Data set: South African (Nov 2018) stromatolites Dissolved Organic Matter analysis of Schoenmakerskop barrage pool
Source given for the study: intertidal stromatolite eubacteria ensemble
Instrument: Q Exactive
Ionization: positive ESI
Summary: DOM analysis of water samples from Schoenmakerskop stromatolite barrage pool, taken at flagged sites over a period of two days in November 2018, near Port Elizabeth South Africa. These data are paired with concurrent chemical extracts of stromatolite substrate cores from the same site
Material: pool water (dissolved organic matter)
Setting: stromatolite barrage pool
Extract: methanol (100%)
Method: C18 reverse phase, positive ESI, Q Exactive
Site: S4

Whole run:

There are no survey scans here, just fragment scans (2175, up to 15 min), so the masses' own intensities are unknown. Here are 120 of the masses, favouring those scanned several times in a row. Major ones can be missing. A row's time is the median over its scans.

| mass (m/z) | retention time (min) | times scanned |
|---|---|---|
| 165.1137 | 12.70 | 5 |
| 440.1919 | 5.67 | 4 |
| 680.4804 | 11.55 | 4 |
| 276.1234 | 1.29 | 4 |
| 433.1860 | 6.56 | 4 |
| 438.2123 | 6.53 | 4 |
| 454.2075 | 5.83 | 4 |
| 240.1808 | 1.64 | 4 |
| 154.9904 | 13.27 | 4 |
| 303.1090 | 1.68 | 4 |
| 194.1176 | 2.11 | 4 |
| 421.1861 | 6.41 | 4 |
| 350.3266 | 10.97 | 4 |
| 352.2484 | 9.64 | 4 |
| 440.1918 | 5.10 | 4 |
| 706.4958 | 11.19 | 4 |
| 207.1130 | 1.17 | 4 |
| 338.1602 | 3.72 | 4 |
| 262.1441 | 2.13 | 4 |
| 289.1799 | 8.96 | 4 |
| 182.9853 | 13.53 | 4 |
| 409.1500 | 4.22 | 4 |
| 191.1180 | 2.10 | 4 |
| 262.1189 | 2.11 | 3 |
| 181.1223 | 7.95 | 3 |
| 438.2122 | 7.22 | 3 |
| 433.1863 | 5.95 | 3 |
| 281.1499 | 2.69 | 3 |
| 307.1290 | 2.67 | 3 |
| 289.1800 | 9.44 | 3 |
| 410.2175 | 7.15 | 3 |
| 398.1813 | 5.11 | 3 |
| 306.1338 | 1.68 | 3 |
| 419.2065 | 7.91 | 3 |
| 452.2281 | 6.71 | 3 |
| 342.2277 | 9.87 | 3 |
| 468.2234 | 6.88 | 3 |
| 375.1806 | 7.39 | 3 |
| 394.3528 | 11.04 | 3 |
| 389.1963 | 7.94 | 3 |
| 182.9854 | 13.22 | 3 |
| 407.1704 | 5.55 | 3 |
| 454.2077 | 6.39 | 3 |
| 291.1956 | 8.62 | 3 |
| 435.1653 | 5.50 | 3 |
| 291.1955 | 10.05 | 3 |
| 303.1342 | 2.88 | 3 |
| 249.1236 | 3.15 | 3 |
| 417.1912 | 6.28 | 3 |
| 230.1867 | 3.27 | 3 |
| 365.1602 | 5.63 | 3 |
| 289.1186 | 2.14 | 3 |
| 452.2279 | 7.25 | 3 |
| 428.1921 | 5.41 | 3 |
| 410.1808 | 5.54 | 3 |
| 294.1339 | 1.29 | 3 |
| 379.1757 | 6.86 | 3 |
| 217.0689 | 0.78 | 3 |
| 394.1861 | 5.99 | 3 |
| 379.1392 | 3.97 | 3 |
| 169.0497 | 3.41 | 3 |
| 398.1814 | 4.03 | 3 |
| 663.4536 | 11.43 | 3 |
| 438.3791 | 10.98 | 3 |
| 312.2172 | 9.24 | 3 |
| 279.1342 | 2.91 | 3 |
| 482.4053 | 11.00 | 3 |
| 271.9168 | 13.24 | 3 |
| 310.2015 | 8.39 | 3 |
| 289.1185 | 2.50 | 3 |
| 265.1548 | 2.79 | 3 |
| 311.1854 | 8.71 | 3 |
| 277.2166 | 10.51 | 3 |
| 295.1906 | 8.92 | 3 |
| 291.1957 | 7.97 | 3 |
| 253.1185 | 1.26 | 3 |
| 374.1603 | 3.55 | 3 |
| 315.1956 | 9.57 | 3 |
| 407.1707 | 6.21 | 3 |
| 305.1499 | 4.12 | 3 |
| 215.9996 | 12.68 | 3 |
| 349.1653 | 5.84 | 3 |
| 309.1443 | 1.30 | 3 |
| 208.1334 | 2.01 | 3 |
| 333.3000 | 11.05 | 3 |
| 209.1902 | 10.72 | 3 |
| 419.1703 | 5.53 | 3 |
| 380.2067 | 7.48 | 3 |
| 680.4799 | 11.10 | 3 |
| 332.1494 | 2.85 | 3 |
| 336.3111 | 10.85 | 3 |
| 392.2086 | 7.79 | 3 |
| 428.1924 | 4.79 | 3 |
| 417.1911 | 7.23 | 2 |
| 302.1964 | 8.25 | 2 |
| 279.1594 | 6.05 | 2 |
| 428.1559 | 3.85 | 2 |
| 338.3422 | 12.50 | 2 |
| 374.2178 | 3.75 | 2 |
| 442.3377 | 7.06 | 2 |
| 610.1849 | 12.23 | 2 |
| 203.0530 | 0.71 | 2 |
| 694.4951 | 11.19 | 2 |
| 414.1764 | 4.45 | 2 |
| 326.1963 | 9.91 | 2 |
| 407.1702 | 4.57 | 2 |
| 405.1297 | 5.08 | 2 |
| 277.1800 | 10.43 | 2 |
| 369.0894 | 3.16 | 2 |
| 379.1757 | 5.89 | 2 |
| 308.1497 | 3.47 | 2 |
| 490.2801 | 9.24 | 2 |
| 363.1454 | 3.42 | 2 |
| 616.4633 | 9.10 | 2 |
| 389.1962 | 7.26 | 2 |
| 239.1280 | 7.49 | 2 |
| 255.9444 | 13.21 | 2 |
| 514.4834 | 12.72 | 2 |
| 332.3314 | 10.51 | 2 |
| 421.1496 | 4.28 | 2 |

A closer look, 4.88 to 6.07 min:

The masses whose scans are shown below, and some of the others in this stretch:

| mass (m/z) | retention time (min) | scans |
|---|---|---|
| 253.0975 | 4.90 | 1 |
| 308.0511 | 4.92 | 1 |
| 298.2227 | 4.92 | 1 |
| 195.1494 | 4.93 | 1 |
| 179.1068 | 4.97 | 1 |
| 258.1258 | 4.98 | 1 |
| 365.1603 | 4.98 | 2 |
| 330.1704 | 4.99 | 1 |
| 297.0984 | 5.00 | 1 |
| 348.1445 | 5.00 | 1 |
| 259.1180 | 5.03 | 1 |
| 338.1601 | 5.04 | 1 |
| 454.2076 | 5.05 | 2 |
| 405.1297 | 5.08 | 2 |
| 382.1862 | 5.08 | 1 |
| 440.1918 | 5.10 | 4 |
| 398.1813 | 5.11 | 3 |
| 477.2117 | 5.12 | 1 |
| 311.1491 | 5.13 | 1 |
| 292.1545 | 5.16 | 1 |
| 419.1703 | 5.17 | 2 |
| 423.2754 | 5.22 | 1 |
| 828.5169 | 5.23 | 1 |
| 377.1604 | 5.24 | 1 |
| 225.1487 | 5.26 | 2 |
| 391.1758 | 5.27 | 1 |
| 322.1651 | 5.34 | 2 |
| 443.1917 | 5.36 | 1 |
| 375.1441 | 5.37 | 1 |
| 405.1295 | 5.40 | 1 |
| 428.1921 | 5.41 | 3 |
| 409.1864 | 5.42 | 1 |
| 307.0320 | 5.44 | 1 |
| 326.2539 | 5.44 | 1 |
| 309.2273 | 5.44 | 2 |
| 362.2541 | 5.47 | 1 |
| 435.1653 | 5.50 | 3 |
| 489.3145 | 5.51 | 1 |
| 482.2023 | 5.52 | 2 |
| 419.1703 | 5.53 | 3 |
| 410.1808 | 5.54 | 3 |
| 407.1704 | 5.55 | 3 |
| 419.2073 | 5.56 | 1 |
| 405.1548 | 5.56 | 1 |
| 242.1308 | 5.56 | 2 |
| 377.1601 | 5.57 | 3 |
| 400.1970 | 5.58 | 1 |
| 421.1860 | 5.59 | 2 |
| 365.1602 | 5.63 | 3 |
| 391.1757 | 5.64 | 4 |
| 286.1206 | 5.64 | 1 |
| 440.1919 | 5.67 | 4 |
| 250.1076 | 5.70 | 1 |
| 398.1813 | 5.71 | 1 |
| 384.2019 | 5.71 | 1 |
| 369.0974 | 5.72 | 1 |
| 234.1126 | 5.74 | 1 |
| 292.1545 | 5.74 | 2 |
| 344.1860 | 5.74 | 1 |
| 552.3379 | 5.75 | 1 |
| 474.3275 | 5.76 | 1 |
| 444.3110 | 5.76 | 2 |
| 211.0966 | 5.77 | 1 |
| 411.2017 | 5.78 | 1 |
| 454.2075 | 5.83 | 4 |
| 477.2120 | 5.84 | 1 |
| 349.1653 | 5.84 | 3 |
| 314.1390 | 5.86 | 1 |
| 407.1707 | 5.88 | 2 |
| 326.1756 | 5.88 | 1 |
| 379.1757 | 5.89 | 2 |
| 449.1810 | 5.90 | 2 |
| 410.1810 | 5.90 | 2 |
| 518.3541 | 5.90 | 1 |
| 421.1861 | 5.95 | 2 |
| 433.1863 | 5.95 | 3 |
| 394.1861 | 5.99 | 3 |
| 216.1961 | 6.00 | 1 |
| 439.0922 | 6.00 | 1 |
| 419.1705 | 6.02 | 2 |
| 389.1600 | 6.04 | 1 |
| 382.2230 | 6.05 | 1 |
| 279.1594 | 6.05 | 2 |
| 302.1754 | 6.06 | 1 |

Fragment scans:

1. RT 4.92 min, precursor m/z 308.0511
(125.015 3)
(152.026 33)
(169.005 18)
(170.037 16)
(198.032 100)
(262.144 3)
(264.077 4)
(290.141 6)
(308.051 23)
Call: Tentative: Clopidogrel carboxylic acid (C15H14ClNO2S, [M+H]+), O=C(O)C(c1ccccc1Cl)N1CCc2sccc2C1, or a close isomer. Belongs to Organic acids and derivatives / Carboxylic acids and derivatives.
Fragment ions:
125.015 C7H6Cl+ (loss of C8H9NO2S)
152.026 C8H7ClN+ (loss of C7H8O2S)
169.005 C8H6ClO2+ (loss of C7H9NS)
170.037 C8H9ClNO+ (loss of C7H6OS)
198.032 C9H9ClNO2+ (loss of C6H6S)
308.051 precursor

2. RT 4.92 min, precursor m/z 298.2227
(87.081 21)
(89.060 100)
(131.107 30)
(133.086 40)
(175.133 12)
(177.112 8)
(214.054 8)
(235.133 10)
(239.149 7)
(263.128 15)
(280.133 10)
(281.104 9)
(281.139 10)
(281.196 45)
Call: C13H32NO6+; most likely C13H28O6 as [M+NH4]+. No structure assigned.
Chance of each structure for C13H28O6 [M+NH4]+:
2-[2-[2-[2-(2-propoxyethoxy)ethoxy]ethoxy]ethoxy]ethanol, CCCOCCOCCOCCOCCOCCO (0.46)
something else (0.54)
Fragment ions:
87.081 C5H11O+
89.060 C4H9O2+
131.107 C7H15O2+
239.149 C10H23O6+ (loss of C3H9N)
281.196 C13H29O6+ (loss of NH3)

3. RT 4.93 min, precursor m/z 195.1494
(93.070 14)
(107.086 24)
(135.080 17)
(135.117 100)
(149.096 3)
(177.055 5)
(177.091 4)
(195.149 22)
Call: Ion formula C11H19N2O+; adduct and structure open.
Fragment ions:
93.070 C7H9+ (loss of C4H10N2O)
107.086 C8H11+ (loss of C3H8N2O)
135.117 C10H15+ (loss of CH4N2O)
195.149 precursor

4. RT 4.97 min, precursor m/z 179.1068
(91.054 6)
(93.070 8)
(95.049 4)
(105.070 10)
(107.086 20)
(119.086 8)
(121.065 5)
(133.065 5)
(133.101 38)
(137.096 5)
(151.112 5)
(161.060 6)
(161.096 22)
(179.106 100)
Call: Ion formula C11H15O2+; adduct and structure open.
Fragment ions:
91.054 C7H7+ (loss of C4H8O2)
93.070 C7H9+ (loss of C4H6O2)
95.049 C6H7O+ (loss of C5H8O)
105.070 C8H9+ (loss of C3H6O2)
107.086 C8H11+ (loss of C3H4O2)
119.086 C9H11+ (loss of C2H4O2)
121.065 C8H9O+ (loss of C3H6O)
133.065 C9H9O+ (loss of C2H6O)
137.096 C9H13O+ (loss of C2H2O)
151.112 C10H15O+ (loss of CO)
161.096 C11H13O+ (loss of H2O)
179.106 precursor

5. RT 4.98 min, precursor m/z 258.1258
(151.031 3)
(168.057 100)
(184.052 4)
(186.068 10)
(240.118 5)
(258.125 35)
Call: C13H21ClNO2+; most likely C13H20ClNO2 as [M+H]+. No structure assigned. Class: Benzene and substituted derivatives.
Chance of each structure for C13H20ClNO2 [M+H]+:
CC(NC(C)(C)CO)C(O)c1ccc(Cl)cc1 (0.15)
CC(NC(C)(C)CO)C(O)c1cccc(Cl)c1 (0.13)
something else (0.72)
Fragment ions:
168.057 C9H11ClN+ (loss of C4H10O2)
186.068 C9H13ClNO+ (loss of C4H8O)
258.125 precursor

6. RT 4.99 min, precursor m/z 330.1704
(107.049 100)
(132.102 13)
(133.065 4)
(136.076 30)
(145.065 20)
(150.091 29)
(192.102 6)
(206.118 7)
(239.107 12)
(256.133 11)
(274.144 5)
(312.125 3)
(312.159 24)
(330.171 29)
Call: Ion formula C19H24NO4+; adduct and structure open. Class: Benzene and substituted derivatives.
Fragment ions:
107.049 C7H7O+
132.102 C6H14NO2+ (loss of C13H10O2)
133.065 C9H9O+ (loss of C10H15NO3)
136.076 C8H10NO+ (loss of C11H14O3)
145.065 C10H9O+ (loss of C9H15NO3)
150.091 C9H12NO+ (loss of C10H12O3)
192.102 C11H14NO2+ (loss of C8H10O2)
206.118 C12H16NO2+ (loss of C7H8O2)
239.107 C16H15O2+ (loss of C3H9NO2)
256.133 C16H18NO2+ (loss of C3H6O2)
274.144 C16H20NO3+ (loss of C3H4O)
312.159 C19H22NO3+ (loss of H2O)
330.171 precursor

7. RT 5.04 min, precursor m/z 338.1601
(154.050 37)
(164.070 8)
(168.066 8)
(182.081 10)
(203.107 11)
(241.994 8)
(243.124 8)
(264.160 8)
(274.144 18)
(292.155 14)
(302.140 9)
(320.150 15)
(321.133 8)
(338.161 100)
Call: C17H24NO6+; most likely C17H23NO6 as [M+H]+. No structure assigned.
Fragment ions:
154.050 C7H8NO3+ (loss of C10H16O3)
164.070 C9H10NO2+ (loss of C8H14O4)
168.066 C8H10NO3+ (loss of C9H14O3)
182.081 C9H12NO3+ (loss of C8H12O3)
203.107 C13H15O2+ (loss of C4H9NO4)
243.124 C15H17NO2+•
264.160 C15H22NO3+ (loss of C2H2O3)
274.144 C16H20NO3+ (loss of CH2O2 + H2O)
292.155 C16H22NO4+ (loss of CH2O2)
320.150 C17H22NO5+ (loss of H2O)
321.133 C17H21O6+ (loss of NH3)
338.161 precursor

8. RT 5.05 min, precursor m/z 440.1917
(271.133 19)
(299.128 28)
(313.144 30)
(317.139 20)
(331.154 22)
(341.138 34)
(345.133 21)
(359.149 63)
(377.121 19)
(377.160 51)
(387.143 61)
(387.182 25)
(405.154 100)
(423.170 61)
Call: C21H30NO9+; most likely C21H26O9 as [M+NH4]+. No structure assigned.
Fragment ions:
271.133 C17H19O3+ (loss of C4H11NO6)
299.128 C18H19O4+
313.144 C19H21O4+
317.139 C18H21O5+ (loss of C3H9NO4)
331.154 C19H23O5+ (loss of C2H7NO4)
341.138 C20H21O5+
345.133 C19H21O6+
359.149 C20H23O6+
377.160 C20H25O7+ (loss of CH5NO2)
387.143 C21H23O7+ (loss of 2 H2O + NH3)
405.154 C21H25O8+ (loss of H2O + NH3)

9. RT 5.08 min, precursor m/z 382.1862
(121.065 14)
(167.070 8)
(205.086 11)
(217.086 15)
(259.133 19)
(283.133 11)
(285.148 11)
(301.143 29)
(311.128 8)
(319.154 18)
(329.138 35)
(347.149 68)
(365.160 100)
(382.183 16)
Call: C19H28NO7+; most likely C19H24O7 as [M+NH4]+. No structure assigned.
Fragment ions:
121.065 C8H9O+
167.070 C9H11O3+
205.086 C12H13O3+ (loss of C7H15NO4)
217.086 C13H13O3+ (loss of C6H15NO4)
259.133 C16H19O3+ (loss of C3H9NO4)
283.133 C18H19O3+
285.148 C18H21O3+
301.143 C18H21O4+
311.128 C19H19O4+
319.154 C18H23O5+ (loss of CH5NO2)
329.138 C19H21O5+ (loss of 2 H2O + NH3)
347.149 C19H23O6+ (loss of H2O + NH3)
365.160 C19H25O7+ (loss of NH3)
382.183 precursor

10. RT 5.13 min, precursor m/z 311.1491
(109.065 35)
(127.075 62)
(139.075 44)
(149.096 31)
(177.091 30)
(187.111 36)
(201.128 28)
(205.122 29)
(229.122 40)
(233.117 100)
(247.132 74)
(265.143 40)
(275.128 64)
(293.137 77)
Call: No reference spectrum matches. No formula scored well. Precursor loses H2O to 293.137, 2 H2O to 275.128, CH2O2 to 265.143, CH2O2 + H2O to 247.132. Fragments with one fitting formula: 149.096 C10H13O+, 127.075 C7H11O2+, 109.065 C7H9O+.

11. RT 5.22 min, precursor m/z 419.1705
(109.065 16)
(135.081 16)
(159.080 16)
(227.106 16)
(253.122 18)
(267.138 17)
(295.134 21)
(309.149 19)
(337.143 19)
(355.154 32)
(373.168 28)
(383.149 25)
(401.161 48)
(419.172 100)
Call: Ion formula C22H27O8+; adduct and structure open.
Fragment ions:
109.065 C7H9O+
159.080 C11H11O+
227.106 C15H15O2+ (loss of C7H12O6)
253.122 C17H17O2+ (loss of C5H10O6)
267.138 C18H19O2+ (loss of C4H8O6)
309.149 C20H21O3+ (loss of C2H6O5)
337.143 C21H21O4+
355.154 C21H23O5+ (loss of CH2O2 + H2O)
383.149 C22H23O6+ (loss of 2 H2O)
419.172 precursor

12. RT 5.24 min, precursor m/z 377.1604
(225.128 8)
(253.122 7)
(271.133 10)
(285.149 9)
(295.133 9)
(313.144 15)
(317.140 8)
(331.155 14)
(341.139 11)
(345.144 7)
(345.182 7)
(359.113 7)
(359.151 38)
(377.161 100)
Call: Ion formula C20H25O7+; adduct and structure open.
Fragment ions:
225.128 C16H17O+ (loss of C4H8O6)
253.122 C17H17O2+ (loss of C3H8O5)
271.133 C17H19O3+ (loss of C3H6O4)
285.149 C18H21O3+ (loss of C2H4O4)
295.133 C19H19O3+
313.144 C19H21O4+ (loss of CH2O2 + H2O)
341.139 C20H21O5+ (loss of 2 H2O)
377.161 precursor

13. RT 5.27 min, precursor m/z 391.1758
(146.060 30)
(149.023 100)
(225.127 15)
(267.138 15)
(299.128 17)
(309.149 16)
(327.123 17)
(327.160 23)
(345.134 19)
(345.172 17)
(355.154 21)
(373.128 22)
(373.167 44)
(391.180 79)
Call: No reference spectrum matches. Tentative formulas, best first: C22H23N4O3+ 0.20. Precursor loses 2 H2O to 355.154, C2H6O to 345.134, CH2O2 + H2O to 327.160.

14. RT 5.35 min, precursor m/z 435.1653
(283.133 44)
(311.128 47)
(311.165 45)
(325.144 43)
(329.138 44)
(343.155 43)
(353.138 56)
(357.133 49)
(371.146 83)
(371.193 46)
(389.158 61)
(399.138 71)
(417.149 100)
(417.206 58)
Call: Ion formula probably C22H27O9+.
Fragment ions:
283.133 C18H19O3+ (loss of C4H8O6)
311.128 C19H19O4+ (loss of C3H8O5)
311.165 C20H23O3+ (loss of C2H4O6)
325.144 C20H21O4+ (loss of C2H6O5)
329.138 C19H21O5+ (loss of C3H6O4)
353.138 C21H21O5+
357.133 C20H21O6+ (loss of C2H6O3)

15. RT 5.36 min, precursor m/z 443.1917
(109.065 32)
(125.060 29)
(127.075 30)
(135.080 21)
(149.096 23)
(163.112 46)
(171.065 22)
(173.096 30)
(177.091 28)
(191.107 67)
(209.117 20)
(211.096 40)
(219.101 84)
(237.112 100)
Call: C21H31O10+; most likely C21H30O10 as [M+H]+. No structure assigned.
Fragment ions:
109.065 C7H9O+
125.060 C7H9O2+
127.075 C7H11O2+
149.096 C10H13O+
163.112 C11H15O+
171.065 C8H11O4+
173.096 C12H13O+
177.091 C11H13O2+
191.107 C12H15O2+
209.117 C12H17O3+
211.096 C11H15O4+
219.101 C13H15O3+
237.112 C13H17O4+

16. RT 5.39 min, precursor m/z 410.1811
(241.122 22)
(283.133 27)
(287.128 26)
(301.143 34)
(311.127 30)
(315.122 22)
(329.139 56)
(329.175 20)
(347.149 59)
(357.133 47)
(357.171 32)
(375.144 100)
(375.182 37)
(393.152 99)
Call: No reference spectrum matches. No formula scored well. Precursor loses H2O + NH3 to 375.144.

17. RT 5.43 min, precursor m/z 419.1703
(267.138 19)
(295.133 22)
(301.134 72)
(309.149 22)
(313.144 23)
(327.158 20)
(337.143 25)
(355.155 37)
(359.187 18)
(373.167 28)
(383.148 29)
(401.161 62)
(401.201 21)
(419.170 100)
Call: C22H27O8+; most likely C22H26O8 as [M+H]+. No structure assigned.
Fragment ions:
267.138 C18H19O2+ (loss of C4H8O6)
295.133 C19H19O3+ (loss of C3H8O5)
309.149 C20H21O3+ (loss of C2H6O5)
313.144 C19H21O4+ (loss of C3H6O4)
327.158 C20H23O4+ (loss of C2H4O4)
337.143 C21H21O4+
355.155 C21H23O5+ (loss of CH2O2 + H2O)
383.148 C22H23O6+ (loss of 2 H2O)
401.161 C22H25O7+ (loss of H2O)
419.170 precursor

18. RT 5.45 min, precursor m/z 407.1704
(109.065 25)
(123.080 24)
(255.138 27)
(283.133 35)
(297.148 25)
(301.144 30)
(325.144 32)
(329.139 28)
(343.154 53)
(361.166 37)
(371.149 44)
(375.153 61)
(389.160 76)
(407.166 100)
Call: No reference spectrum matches. No formula scored well. Precursor loses H2O to 389.160, 2 H2O to 371.149, CH2O2 + H2O to 343.154. Fragments with one fitting formula: 109.065 C7H9O+.

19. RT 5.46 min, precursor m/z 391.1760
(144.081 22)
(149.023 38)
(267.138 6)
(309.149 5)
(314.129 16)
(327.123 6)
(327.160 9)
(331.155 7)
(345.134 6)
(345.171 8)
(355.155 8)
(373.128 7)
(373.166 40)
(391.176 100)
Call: Ion formula probably C21H27O7+.
Fragment ions:
149.023 C8H5O3+
267.138 C18H19O2+ (loss of C3H8O5)
309.149 C20H21O3+
327.123 C19H19O5+
327.160 C20H23O4+ (loss of CH2O2 + H2O)
345.134 C19H21O6+ (loss of C2H6O)
345.171 C20H25O5+ (loss of CH2O2)
355.155 C21H23O5+ (loss of 2 H2O)
391.176 precursor

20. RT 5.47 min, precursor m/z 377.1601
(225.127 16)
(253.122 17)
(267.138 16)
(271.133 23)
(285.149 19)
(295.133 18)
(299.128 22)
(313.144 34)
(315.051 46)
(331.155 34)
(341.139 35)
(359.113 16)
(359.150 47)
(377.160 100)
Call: C20H25O7+; most likely C20H24O7 as [M+H]+. No structure assigned.
Fragment ions:
225.127 C16H17O+ (loss of C4H8O6)
253.122 C17H17O2+ (loss of C3H8O5)
267.138 C18H19O2+ (loss of C2H6O5)
271.133 C17H19O3+ (loss of C3H6O4)
285.149 C18H21O3+ (loss of C2H4O4)
295.133 C19H19O3+
299.128 C18H19O4+ (loss of C2H6O3)
313.144 C19H21O4+ (loss of CH2O2 + H2O)
341.139 C20H21O5+ (loss of 2 H2O)
359.150 C20H23O6+ (loss of H2O)
377.160 precursor

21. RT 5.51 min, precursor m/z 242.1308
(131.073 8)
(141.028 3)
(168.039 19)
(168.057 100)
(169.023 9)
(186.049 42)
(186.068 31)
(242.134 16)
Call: [M+H]+ of C13H20ClNO; best candidate, uncertain: threo-Dihydrobupropion, CC(NC(C)(C)C)C(O)c1cccc(Cl)c1.
Chance of each structure for C13H20ClNO [M+H]+:
threo-Dihydrobupropion, CC(NC(C)(C)C)C(O)c1cccc(Cl)c1 (0.69)
something else (0.31)
Fragment ions:
168.057 C9H11ClN+ (loss of C4H10O)
186.068 C9H13ClNO+ (loss of C4H8)

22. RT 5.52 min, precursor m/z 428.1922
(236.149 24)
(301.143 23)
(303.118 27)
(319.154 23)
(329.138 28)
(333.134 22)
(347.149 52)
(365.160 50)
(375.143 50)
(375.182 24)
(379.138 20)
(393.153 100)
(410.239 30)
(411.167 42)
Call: Ion formula probably C20H30NO9+.
Fragment ions:
236.149 C10H22NO5+ (loss of C10H8O4)
301.143 C18H21O4+
319.154 C18H23O5+ (loss of C2H7NO4)
329.138 C19H21O5+
333.134 C18H21O6+
347.149 C19H23O6+
365.160 C19H25O7+ (loss of CH5NO2)
375.143 C20H23O7+ (loss of 2 H2O + NH3)
379.138 C19H23O8+
393.153 C20H25O8+ (loss of H2O + NH3)

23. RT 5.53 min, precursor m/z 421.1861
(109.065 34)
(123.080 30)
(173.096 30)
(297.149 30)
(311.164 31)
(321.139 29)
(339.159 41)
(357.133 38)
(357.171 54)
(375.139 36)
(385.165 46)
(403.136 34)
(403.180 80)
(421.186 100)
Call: C22H29O8+; most likely C22H28O8 as [M+H]+. No structure assigned.
Fragment ions:
109.065 C7H9O+
173.096 C12H13O+
297.149 C19H21O3+ (loss of C3H8O5)
311.164 C20H23O3+ (loss of C2H6O5)
339.159 C21H23O4+
357.133 C20H21O6+
357.171 C21H25O5+ (loss of CH2O2 + H2O)
385.165 C22H25O6+ (loss of 2 H2O)
421.186 precursor

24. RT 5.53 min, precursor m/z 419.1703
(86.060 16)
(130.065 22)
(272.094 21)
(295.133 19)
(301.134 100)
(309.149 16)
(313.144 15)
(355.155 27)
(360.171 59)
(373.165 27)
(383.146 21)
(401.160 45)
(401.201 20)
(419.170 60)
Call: Ion formula C22H27O8+; adduct and structure open. A better scan would help confirm this.

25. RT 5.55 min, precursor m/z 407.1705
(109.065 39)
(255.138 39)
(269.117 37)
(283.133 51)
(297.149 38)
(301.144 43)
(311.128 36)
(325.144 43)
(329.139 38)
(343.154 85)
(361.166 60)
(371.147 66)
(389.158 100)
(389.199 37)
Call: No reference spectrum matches. No formula scored well. Precursor loses CH2O2 + H2O to 343.154. Fragments with one fitting formula: 109.065 C7H9O+.

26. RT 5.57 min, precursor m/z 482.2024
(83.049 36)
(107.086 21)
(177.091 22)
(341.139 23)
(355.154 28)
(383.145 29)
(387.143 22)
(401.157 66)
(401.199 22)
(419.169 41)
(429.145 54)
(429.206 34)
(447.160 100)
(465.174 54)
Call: C23H32NO10+; most likely C23H28O10 as [M+NH4]+. No structure assigned.
Fragment ions:
83.049 C5H7O+
107.086 C8H11+
177.091 C11H13O2+
341.139 C20H21O5+
355.154 C21H23O5+
387.143 C21H23O7+
419.169 C22H27O8+ (loss of CH5NO2)

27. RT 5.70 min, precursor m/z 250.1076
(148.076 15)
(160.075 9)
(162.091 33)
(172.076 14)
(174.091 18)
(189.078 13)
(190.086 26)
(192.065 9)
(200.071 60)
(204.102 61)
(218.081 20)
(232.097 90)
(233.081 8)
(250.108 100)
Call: Ion formula C13H16NO4+; adduct and structure open.
Fragment ions:
148.076 C9H10NO+ (loss of C4H6O3)
160.075 C10H10NO+ (loss of C3H6O3)
162.091 C10H12NO+ (loss of C3H4O3)
172.076 C11H10NO+ (loss of C2H6O3)
174.091 C11H12NO+ (loss of C2H4O3)
189.078 C11H11NO2+•
190.086 C11H12NO2+ (loss of C2H4O2)
192.065 C10H10NO3+ (loss of C3H6O)
200.071 C12H10NO2+
204.102 C12H14NO2+ (loss of CH2O2)
218.081 C12H12NO3+ (loss of CH4O)
232.097 C13H14NO3+ (loss of H2O)
233.081 C13H13O4+ (loss of NH3)
250.108 precursor

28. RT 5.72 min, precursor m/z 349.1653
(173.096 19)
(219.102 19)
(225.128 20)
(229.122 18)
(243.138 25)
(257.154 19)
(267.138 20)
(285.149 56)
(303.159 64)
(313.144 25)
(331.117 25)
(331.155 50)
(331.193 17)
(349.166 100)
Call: Ion formula C19H25O6+; adduct and structure open.
Fragment ions:
173.096 C12H13O+ (loss of C7H12O5)
219.102 C13H15O3+ (loss of C6H10O3)
225.128 C16H17O+ (loss of C3H8O5)
229.122 C15H17O2+ (loss of C4H8O4)
243.138 C16H19O2+ (loss of C3H6O4)
257.154 C17H21O2+ (loss of C2H4O4)
267.138 C18H19O2+
285.149 C18H21O3+ (loss of CH2O2 + H2O)
303.159 C18H23O4+ (loss of CH2O2)
313.144 C19H21O4+ (loss of 2 H2O)
331.155 C19H23O5+ (loss of H2O)
349.166 precursor

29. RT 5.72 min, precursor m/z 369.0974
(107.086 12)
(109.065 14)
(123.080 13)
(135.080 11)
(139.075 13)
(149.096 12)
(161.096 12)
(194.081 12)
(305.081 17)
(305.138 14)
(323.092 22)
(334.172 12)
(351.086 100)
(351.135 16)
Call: Ion formula C20H17O7+; adduct and structure open.
Fragment ions:
107.086 C8H11+
109.065 C7H9O+
139.075 C8H11O2+
305.081 C19H13O4+ (loss of CH2O2 + H2O)
323.092 C19H15O5+ (loss of CH2O2)
351.086 C20H15O6+ (loss of H2O)

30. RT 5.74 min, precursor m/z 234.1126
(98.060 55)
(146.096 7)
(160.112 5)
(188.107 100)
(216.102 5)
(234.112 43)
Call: C13H16NO3+; most likely C13H15NO3 as [M+H]+. No structure assigned.
Chance of each structure for C13H15NO3 [M+H]+:
2-(6-oxopiperidin-2-yl)-2-phenylacetic acid, O=C1CCCC(C(C(=O)O)c2ccccc2)N1 (0.23)
something else (0.77)
Fragment ions:
98.060 C5H8NO+ (loss of C8H8O2)
146.096 C10H12N+ (loss of C3H4O3)
160.112 C11H14N+ (loss of C2H2O3)
188.107 C12H14NO+ (loss of CH2O2)
216.102 C13H14NO2+ (loss of H2O)
234.112 precursor

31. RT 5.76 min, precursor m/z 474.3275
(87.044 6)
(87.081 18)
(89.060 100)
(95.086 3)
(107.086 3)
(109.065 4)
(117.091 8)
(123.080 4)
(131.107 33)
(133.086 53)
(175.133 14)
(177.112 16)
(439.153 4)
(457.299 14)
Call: C21H48NO10+; most likely C21H44O10 as [M+NH4]+. No structure assigned. Class: Organooxygen compounds.
Chance of each structure for C21H44O10 [M+NH4]+:
CCCOCCOCCOCCOCCOCCOCCOCCOCCOCCO (0.44)
CC(C)OCCOCCOCCOCCOCCOCCOCCOCCOCCO (0.14)
CC(C)C(O)COCCOCCOCCOCCOCCOCCOCCOCCO (0.04)
something else (0.38)
Fragment ions:
87.044 C4H7O2+
87.081 C5H11O+
89.060 C4H9O2+
117.091 C6H13O2+
131.107 C7H15O2+
175.133 C9H19O3+
177.112 C8H17O4+
457.299 C21H45O10+ (loss of NH3)

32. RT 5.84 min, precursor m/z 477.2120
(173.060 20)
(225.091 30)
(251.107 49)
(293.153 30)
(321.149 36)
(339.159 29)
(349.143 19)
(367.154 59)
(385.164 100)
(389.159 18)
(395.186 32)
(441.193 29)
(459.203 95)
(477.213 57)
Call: C25H33O9+; most likely C25H32O9 as [M+H]+. No structure assigned.
Fragment ions:
173.060 C11H9O2+
225.091 C15H13O2+
251.107 C17H15O2+
293.153 C20H21O2+ (loss of C5H12O7)
339.159 C21H23O4+ (loss of C4H10O5)
349.143 C22H21O4+
367.154 C22H23O5+
385.164 C22H25O6+ (loss of C3H8O3)
389.159 C21H25O7+ (loss of C4H8O2)
395.186 C24H27O5+
459.203 C25H31O8+ (loss of H2O)
477.213 precursor

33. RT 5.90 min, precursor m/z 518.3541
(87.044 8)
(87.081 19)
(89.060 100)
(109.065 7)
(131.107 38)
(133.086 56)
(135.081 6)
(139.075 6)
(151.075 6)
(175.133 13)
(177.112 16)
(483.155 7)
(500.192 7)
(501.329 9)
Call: C23H52NO11+; most likely C23H48O11 as [M+NH4]+. No structure assigned. Class: Organooxygen compounds.
Chance of each structure for C23H48O11 [M+NH4]+:
CCCOCCOCCOCCOCCOCCOCCOCCOCCOCCOCCO (0.22)
CC(C)OCCOCCOCCOCCOCCOCCOCCOCCOCCOCCO (0.18)
something else (0.60)
Fragment ions:
87.044 C4H7O2+
87.081 C5H11O+
89.060 C4H9O2+
109.065 C7H9O+
131.107 C7H15O2+
139.075 C8H11O2+
151.075 C9H11O2+
175.133 C9H19O3+
177.112 C8H17O4+
501.329 C23H49O11+ (loss of NH3)

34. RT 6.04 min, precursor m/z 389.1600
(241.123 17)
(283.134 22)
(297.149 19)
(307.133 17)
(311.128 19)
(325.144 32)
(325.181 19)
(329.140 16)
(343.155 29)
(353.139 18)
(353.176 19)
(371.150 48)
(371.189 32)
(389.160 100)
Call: Ion formula C21H25O7+; adduct and structure open.
Fragment ions:
241.123 C16H17O2+ (loss of C5H8O5)
283.134 C18H19O3+ (loss of C3H6O4)
297.149 C19H21O3+ (loss of C2H4O4)
307.133 C20H19O3+
311.128 C19H19O4+ (loss of C2H6O3)
325.144 C20H21O4+ (loss of CH2O2 + H2O)
343.155 C20H23O5+ (loss of CH2O2)
353.139 C21H21O5+ (loss of 2 H2O)
371.150 C21H23O6+ (loss of H2O)
389.160 precursor

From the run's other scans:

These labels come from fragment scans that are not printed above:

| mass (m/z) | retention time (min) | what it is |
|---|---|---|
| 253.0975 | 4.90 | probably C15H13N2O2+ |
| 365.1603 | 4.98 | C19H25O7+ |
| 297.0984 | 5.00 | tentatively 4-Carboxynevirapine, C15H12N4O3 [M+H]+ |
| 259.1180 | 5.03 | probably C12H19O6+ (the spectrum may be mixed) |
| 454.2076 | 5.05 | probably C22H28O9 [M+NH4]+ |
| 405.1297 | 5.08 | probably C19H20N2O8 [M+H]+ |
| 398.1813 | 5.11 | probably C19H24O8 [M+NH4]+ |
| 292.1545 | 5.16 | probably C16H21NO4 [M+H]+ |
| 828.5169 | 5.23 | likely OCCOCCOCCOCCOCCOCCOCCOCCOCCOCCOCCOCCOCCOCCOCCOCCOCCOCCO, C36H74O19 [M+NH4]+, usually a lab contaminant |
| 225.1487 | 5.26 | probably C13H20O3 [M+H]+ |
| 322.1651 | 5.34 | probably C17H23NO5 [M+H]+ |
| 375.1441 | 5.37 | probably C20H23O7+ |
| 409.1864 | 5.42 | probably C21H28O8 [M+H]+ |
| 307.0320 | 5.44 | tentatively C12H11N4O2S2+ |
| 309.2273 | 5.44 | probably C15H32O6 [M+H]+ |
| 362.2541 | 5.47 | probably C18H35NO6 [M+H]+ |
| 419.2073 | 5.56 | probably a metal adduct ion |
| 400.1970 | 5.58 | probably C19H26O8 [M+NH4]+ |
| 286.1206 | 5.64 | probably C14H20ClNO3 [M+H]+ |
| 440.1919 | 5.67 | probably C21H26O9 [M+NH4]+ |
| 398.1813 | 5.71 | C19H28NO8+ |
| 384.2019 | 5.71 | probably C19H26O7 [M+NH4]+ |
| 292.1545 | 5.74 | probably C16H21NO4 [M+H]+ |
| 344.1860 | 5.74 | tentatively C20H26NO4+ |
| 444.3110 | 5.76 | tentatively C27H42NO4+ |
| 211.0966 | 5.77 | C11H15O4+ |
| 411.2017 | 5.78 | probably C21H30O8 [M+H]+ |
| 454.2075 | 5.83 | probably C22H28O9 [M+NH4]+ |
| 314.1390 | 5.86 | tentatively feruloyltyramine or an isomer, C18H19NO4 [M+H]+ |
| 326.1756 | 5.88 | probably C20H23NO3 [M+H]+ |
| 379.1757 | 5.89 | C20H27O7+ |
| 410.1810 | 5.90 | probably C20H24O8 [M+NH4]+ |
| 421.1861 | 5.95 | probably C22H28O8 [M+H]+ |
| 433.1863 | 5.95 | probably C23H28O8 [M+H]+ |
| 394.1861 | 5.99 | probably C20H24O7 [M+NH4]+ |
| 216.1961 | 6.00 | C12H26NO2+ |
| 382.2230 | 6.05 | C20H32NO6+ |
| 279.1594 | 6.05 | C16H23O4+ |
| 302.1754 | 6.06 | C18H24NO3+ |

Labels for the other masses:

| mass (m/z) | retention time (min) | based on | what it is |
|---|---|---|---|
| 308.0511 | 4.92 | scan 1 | tentatively Clopidogrel carboxylic acid or an isomer, C15H14ClNO2S [M+H]+ |
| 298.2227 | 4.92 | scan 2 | probably C13H28O6 [M+NH4]+ |
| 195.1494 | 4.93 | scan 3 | C11H19N2O+ |
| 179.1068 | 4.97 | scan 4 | C11H15O2+ |
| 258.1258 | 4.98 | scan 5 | probably C13H20ClNO2 [M+H]+ |
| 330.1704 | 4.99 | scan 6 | C19H24NO4+ |
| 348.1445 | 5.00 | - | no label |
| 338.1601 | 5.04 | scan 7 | probably C17H23NO6 [M+H]+ |
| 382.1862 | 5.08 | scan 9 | probably C19H24O7 [M+NH4]+ |
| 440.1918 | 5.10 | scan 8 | probably C21H26O9 [M+NH4]+ |
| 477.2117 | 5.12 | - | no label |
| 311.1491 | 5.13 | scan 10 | no label |
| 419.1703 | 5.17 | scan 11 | C22H27O8+ |
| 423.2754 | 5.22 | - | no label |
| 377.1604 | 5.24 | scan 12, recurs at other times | C20H25O7+ (perhaps background, or a peak's tail) |
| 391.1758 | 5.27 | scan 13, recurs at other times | no label (perhaps background, or a peak's tail) |
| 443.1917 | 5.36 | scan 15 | probably C21H30O10 [M+H]+ |
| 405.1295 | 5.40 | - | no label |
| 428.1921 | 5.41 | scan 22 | tentatively C20H30NO9+ |
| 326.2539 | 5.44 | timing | probably [M+NH4]+ of the molecule that gives 309.2273 (C15H32O6) |
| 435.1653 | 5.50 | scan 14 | tentatively C22H27O9+ |
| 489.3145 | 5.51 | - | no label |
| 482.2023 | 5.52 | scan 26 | probably C23H28O10 [M+NH4]+ |
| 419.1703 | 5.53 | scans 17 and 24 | probably C22H26O8 [M+H]+ |
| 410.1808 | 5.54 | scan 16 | no label |
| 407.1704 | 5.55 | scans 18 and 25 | no label |
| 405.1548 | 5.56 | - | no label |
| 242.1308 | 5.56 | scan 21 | tentatively threo-Dihydrobupropion, C13H20ClNO [M+H]+ |
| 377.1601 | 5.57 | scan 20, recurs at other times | probably C20H24O7 [M+H]+ (perhaps background, or a peak's tail) |
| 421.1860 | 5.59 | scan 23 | probably C22H28O8 [M+H]+ |
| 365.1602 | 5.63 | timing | probably [M+H-H2O]+ of the molecule that gives 400.1970 (C19H26O8) |
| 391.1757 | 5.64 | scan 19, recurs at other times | tentatively C21H27O7+ (perhaps background, or a peak's tail) |
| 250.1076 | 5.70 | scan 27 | C13H16NO4+ |
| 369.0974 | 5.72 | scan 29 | C20H17O7+ |
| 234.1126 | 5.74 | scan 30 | probably C13H15NO3 [M+H]+ |
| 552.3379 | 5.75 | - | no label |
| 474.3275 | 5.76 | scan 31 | probably C21H44O10 [M+NH4]+ |
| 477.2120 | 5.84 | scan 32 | probably C25H32O9 [M+H]+ |
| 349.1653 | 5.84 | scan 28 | C19H25O6+ |
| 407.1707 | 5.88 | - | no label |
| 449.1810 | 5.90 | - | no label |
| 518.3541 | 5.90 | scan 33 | probably C23H48O11 [M+NH4]+ |
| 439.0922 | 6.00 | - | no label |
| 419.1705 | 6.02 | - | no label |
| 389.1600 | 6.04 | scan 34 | C21H25O7+ |

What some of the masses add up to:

- At 5.44 min, 2 masses probably come from one molecule, C15H32O6: 309.2273 [M+H]+ and 326.2539 [M+NH4]+.
- At 5.58 min, 2 masses probably come from one molecule, C19H26O8: 400.1970 [M+NH4]+ and 365.1602 [M+H-H2O]+.